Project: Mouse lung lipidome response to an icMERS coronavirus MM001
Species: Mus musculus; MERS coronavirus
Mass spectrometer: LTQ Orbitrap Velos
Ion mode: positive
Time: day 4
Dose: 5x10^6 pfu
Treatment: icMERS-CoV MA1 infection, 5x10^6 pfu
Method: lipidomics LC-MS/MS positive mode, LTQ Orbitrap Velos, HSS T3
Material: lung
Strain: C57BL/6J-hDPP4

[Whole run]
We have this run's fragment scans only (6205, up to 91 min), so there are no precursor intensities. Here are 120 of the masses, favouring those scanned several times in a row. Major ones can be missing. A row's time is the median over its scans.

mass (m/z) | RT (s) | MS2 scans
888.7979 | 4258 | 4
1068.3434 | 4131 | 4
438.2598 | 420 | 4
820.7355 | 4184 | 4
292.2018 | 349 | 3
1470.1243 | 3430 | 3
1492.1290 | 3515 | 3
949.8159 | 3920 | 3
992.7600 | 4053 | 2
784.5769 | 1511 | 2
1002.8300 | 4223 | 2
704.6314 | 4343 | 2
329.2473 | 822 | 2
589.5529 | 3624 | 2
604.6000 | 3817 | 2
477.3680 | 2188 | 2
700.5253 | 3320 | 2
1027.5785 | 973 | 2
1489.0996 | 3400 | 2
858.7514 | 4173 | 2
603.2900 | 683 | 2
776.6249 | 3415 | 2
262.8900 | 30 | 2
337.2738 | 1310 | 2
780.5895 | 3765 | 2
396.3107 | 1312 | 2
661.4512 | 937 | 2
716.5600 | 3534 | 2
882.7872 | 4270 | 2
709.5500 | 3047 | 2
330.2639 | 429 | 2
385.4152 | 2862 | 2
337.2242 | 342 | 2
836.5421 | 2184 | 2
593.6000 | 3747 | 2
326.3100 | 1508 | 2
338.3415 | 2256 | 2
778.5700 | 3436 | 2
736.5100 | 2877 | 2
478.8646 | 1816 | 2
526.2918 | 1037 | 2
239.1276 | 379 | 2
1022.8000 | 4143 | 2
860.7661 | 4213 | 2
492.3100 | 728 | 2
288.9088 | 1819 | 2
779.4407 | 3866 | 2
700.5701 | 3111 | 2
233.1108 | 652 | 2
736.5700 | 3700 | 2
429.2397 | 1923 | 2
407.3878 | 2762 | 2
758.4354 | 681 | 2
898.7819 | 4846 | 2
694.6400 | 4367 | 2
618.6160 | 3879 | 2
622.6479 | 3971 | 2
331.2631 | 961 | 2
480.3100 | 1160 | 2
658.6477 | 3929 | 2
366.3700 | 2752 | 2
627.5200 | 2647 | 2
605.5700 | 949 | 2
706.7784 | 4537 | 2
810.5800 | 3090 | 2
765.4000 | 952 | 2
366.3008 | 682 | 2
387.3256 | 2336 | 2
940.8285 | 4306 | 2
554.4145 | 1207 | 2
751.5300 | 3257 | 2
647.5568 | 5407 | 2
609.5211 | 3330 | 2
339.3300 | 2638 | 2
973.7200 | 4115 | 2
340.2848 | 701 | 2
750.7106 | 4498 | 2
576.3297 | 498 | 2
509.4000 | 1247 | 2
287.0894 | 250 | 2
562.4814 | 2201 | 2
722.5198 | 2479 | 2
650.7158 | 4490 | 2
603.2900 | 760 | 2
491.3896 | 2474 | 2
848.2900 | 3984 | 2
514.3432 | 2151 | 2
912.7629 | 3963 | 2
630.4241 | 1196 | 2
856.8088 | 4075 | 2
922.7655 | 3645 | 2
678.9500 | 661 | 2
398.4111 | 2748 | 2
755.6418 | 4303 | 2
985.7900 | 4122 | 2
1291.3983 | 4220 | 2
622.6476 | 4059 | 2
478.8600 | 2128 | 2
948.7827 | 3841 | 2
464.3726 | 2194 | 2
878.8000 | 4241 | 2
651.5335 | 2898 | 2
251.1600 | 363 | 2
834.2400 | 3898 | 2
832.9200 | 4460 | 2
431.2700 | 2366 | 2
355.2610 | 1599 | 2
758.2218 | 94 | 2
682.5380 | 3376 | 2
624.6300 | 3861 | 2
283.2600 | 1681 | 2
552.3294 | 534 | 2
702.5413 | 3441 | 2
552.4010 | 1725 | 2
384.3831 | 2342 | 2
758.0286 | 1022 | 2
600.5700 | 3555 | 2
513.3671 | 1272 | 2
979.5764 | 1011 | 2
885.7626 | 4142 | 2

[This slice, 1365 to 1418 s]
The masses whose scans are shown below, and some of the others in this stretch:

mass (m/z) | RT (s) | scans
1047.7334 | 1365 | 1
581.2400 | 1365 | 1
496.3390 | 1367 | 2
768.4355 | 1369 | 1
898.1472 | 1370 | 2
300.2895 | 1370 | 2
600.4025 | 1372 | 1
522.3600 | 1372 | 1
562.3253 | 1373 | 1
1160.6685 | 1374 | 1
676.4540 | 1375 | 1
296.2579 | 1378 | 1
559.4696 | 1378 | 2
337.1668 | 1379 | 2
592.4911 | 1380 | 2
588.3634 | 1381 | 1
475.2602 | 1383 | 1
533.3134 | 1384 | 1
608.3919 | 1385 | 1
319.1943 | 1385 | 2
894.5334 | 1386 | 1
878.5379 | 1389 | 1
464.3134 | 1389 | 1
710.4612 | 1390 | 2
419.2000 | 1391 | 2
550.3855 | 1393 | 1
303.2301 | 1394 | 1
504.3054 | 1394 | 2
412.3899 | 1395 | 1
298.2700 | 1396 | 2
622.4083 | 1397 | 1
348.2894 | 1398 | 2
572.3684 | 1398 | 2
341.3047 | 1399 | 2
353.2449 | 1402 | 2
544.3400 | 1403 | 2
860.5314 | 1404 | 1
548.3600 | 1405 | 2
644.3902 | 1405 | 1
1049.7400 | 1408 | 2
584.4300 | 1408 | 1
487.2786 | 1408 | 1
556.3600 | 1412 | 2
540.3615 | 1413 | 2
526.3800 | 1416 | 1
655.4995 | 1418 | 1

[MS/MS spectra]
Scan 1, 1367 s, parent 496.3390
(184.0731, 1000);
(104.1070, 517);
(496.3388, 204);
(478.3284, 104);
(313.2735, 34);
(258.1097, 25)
Peaks explained: 184.0731 C5H15NO4P+, 104.1070 C5H14NO+. Level 3: LPC 16:0 | C24H50NO7P | [M+H]+.

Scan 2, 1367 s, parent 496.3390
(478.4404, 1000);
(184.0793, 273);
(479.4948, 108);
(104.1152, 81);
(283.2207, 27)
Ion formula C24H51NO7P+; adduct and structure open. This scan alone may not settle the call. Much of the strong signal is not assigned to this ion.

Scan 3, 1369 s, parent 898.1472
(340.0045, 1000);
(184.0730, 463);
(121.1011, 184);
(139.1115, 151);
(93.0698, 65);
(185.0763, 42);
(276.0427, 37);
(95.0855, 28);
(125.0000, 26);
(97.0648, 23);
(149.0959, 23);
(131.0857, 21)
By mass alone: 121.1011 C9H13+, 93.0698 C7H9+. No confident formula. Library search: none.

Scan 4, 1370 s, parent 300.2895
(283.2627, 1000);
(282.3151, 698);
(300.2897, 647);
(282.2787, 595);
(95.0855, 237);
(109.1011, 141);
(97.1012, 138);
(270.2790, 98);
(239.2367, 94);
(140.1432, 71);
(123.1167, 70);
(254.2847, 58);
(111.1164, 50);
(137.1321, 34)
Precursor loses NH3 to 283.2627, H2O to 282.2787. [M+H]+ of C18H37NO2; a weak lead is Palmitoylethanolamide, CCCCCCCCCCCCCCCC(=O)NCCO or something close to it. Confidence 0.59. Likely class: Organonitrogen compounds.

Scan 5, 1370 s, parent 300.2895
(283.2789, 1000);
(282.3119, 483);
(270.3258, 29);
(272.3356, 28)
Ion formula C18H38NO2+; adduct and structure open. Much of the strong signal is not assigned to this ion.

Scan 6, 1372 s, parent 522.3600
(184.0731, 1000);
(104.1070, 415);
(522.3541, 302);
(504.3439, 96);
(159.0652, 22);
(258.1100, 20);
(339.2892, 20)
By mass alone: 104.1070 C5H14NO+. Commonly read as 104.1070 (choline), though other structures fit. Formula candidates: C33H48NO4+ 0.10. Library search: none.

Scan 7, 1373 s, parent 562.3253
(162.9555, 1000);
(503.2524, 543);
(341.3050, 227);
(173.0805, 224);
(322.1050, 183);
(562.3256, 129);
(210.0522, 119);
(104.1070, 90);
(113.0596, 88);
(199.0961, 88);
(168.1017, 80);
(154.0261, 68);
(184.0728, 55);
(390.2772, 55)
Precursor loses C3H9N to 503.2524. Probably LPC 18:0, C26H54NO7P, as [M+K]+. Confidence 0.77.

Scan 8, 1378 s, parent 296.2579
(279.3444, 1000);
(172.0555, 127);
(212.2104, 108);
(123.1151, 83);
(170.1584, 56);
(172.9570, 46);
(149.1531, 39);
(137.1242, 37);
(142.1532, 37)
Tentative composition C18H34NO2+.

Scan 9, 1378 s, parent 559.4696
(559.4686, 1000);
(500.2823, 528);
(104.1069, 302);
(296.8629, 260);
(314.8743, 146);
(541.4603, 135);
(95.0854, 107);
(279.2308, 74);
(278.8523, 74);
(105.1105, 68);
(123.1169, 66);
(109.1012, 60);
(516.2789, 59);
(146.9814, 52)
Precursor loses H2O to 541.4603. By mass alone: 123.1169 C9H15+, 109.1012 C8H13+, 104.1069 C5H14NO+, 95.0854 C7H11+. Commonly read as 104.1069 (choline), though other structures fit. No confident formula. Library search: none.

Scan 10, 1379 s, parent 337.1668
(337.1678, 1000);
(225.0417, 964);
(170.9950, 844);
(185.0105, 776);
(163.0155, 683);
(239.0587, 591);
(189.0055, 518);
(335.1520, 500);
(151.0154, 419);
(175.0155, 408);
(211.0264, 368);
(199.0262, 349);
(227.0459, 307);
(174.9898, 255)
No confident formula. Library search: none.

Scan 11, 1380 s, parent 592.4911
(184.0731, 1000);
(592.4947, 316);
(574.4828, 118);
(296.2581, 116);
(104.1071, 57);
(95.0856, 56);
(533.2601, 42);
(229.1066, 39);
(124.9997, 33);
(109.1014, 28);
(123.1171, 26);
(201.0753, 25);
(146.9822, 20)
Precursor loses H2O to 574.4828. By mass alone: 104.1071 C5H14NO+, 95.0856 C7H11+. No confident formula. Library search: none.

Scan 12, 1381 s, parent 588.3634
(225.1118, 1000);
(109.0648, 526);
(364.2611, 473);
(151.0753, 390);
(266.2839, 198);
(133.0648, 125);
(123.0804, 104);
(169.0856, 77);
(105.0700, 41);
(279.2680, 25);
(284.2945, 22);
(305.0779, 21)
Formula candidates: C30H55NO8P+ 0.23. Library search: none.

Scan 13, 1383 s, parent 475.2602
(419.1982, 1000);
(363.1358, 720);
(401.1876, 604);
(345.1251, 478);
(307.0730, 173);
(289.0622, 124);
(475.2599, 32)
Precursor loses C4H8 to 419.1982. Formula candidates: C27H40O5P+ 0.44; C26H39N2O4S+ 0.14; C29H35N2O4+ 0.13. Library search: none.

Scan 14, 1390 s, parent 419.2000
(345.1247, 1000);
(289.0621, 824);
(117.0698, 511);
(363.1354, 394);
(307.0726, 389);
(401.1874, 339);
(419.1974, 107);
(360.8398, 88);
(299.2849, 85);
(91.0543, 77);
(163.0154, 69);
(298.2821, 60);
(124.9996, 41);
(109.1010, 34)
Tentative composition C23H32O5P+. Confidence 0.68.

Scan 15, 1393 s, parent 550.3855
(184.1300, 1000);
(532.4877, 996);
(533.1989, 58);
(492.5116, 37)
Tentative composition C28H57NO7P+. This scan alone may not settle the call. Much of the strong signal is not assigned to this ion.

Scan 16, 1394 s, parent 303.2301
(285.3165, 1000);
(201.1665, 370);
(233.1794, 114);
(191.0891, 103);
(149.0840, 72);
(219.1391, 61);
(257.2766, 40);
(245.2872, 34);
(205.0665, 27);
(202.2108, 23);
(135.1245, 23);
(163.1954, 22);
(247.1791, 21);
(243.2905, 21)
Tentative composition C18H32NaO2+. This ion alone may not settle the call. Much of the strong signal is not assigned to this ion.

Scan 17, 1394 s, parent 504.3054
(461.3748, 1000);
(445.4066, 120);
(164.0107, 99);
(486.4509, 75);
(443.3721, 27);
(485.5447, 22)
Ion formula C23H48NNaO7P+; adduct and structure open. This scan alone may not settle the call. Much of the strong signal is not assigned to this ion.

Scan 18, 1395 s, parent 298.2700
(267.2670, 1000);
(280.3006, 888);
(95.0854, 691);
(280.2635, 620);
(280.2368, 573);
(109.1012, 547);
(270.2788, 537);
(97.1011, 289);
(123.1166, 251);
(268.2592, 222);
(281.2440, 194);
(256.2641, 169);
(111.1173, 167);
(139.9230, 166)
Precursor loses NH3 to 281.2440, CH2O to 268.2592. By mass alone: 97.1011 C7H13+, 95.0854 C7H11+. No confident formula. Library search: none.

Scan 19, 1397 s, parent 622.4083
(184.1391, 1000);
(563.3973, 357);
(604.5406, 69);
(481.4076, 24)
Tentative composition C31H61NO9P+. This ion alone may not settle the call.

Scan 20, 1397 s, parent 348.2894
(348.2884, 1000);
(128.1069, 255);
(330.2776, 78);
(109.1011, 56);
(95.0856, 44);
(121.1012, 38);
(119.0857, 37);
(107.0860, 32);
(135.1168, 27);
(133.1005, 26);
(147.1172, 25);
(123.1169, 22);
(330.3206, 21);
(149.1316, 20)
Ion formula C22H38NO2+; adduct and structure open. Confidence 0.98.

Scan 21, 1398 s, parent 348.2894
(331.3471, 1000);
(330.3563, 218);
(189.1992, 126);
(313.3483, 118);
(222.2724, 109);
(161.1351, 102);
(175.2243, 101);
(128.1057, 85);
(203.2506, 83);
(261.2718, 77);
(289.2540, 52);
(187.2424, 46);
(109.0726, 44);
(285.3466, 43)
Tentative composition C22H38NO2+. Much of the strong signal is not assigned to this ion.

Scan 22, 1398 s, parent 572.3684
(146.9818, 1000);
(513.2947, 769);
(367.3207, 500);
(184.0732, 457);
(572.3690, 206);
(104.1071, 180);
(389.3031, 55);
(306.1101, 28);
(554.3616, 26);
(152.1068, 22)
Precursor loses C3H9N to 513.2947. Ion C28H56NNaO7P+, likely [M+Na]+ of C28H56NO7P; structure open. Confidence 0.87.

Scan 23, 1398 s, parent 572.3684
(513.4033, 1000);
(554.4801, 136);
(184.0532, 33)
Tentative composition C28H56NNaO7P+. This scan alone may not settle the call.

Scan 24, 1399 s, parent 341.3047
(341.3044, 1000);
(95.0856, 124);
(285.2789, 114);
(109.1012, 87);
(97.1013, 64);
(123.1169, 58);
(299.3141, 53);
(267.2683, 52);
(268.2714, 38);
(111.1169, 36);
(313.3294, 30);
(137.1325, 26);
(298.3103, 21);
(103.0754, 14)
Fragments: 285.2789 C18H37O2+, 109.1012 C8H13+, 95.0856 C7H11+. Probably MG 18:0, C21H42O4, as [M+H-H2O]+. Confidence 0.80.

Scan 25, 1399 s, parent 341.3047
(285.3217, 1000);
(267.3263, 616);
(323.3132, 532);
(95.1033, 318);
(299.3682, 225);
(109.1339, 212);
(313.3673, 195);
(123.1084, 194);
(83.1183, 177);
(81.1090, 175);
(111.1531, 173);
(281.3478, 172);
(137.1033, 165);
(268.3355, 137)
Ion formula C21H41O3+; adduct and structure open. This scan alone may not settle the call.

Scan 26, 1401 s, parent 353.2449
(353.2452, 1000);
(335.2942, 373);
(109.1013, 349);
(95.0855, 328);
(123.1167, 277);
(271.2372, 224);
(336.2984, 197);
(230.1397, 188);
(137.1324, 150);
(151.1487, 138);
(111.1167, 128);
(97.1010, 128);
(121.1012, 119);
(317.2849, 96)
Tentative composition C22H34NaO2+. This ion alone may not settle the call. Confidence 0.82.

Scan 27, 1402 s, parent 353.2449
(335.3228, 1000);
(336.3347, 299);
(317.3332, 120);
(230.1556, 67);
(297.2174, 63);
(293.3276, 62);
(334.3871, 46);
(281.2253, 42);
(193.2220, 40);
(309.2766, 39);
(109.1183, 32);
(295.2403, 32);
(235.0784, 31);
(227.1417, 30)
Tentative composition C22H34NaO2+. This ion alone may not settle the call.

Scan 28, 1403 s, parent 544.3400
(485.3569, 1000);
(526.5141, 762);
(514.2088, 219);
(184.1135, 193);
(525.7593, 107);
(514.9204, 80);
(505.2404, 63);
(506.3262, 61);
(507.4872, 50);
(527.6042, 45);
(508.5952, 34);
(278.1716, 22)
Ion formula C26H52NNaO7P+; adduct and structure open. This scan alone may not settle the call. Much of the strong signal is not assigned to this ion.

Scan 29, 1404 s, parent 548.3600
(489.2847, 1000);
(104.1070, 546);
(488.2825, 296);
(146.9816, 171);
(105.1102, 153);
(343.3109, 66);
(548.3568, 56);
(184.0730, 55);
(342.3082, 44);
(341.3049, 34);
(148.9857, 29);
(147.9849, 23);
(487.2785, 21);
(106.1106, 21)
Precursor loses C3H9N to 489.2847. By mass alone: 104.1070 C5H14NO+. Commonly read as 104.1070 (choline), though other structures fit. No confident formula. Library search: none.

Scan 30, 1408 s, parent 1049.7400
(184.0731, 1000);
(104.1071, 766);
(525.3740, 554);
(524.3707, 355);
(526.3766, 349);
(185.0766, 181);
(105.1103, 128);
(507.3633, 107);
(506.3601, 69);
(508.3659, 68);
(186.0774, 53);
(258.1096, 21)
Tentative composition C52H109N2O14P2+. The selected precursor is its M+2 isotope peak. Confidence 0.81.

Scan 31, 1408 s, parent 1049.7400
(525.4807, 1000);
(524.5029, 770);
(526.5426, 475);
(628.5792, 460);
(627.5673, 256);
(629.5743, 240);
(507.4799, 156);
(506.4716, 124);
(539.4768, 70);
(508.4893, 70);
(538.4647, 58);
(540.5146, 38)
Tentative composition C52H109N2O14P2+. The selected precursor is its M+2 isotope peak.

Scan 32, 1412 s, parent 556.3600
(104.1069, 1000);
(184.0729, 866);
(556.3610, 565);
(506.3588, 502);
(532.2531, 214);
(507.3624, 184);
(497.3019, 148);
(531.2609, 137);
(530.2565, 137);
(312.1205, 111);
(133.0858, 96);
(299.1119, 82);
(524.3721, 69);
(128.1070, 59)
Tentative composition C26H55NO9P+. Confidence 0.53.

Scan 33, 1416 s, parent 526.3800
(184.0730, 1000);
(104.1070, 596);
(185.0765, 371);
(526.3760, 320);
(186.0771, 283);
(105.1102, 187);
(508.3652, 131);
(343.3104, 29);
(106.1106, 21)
Tentative composition C26H55NO7P+. The selected precursor is its M+2 isotope peak. Confidence 0.56.

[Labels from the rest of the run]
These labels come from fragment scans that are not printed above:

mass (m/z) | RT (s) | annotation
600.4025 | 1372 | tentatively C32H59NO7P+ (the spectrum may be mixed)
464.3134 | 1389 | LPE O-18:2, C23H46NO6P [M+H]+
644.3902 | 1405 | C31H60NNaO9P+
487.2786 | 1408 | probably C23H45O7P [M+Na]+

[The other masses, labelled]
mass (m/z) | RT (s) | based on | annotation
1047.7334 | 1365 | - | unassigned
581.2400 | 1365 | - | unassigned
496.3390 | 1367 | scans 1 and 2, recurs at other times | LPC 16:0, C24H50NO7P [M+H]+ (perhaps background, or a peak's tail)
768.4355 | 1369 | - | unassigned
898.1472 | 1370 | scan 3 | unassigned
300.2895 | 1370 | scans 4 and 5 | tentatively Palmitoylethanolamide or an isomer, C18H37NO2 [M+H]+
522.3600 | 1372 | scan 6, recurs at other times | unassigned (perhaps background, or a peak's tail)
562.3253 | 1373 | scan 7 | likely LPC 18:0, C26H54NO7P [M+K]+
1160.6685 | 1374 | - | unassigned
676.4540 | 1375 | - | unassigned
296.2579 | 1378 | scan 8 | tentatively C18H34NO2+
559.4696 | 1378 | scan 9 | unassigned
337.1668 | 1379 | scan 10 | unassigned
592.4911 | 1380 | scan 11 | unassigned
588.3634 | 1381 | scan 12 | unassigned
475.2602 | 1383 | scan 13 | unassigned
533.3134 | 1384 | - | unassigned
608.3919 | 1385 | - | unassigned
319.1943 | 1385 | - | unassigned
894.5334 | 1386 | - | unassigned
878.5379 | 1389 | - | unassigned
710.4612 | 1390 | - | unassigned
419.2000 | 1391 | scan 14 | tentatively C23H32O5P+
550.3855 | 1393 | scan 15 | tentatively C28H57NO7P+ (the spectrum may be mixed)
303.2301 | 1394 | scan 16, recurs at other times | tentatively C18H32NaO2+ (the spectrum may be mixed) (perhaps background, or a peak's tail)
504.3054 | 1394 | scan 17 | probably C23H48NNaO7P+ (the spectrum may be mixed)
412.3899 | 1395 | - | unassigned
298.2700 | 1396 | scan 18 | unassigned
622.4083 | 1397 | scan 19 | tentatively C31H61NO9P+
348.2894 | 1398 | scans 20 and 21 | C22H38NO2+
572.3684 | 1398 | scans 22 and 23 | probably C28H56NO7P [M+Na]+
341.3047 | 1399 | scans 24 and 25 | likely MG 18:0, C21H42O4 [M+H-H2O]+
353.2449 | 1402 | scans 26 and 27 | tentatively C22H34NaO2+
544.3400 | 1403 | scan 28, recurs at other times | probably C26H52NNaO7P+ (the spectrum may be mixed) (perhaps background, or a peak's tail)
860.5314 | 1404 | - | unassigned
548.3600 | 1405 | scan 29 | unassigned
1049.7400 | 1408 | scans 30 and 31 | perhaps an isotope peak of C52H109N2O14P2+
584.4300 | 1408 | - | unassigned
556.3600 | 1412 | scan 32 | tentatively C26H55NO9P+
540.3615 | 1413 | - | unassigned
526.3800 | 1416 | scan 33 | perhaps an isotope peak of C26H55NO7P+
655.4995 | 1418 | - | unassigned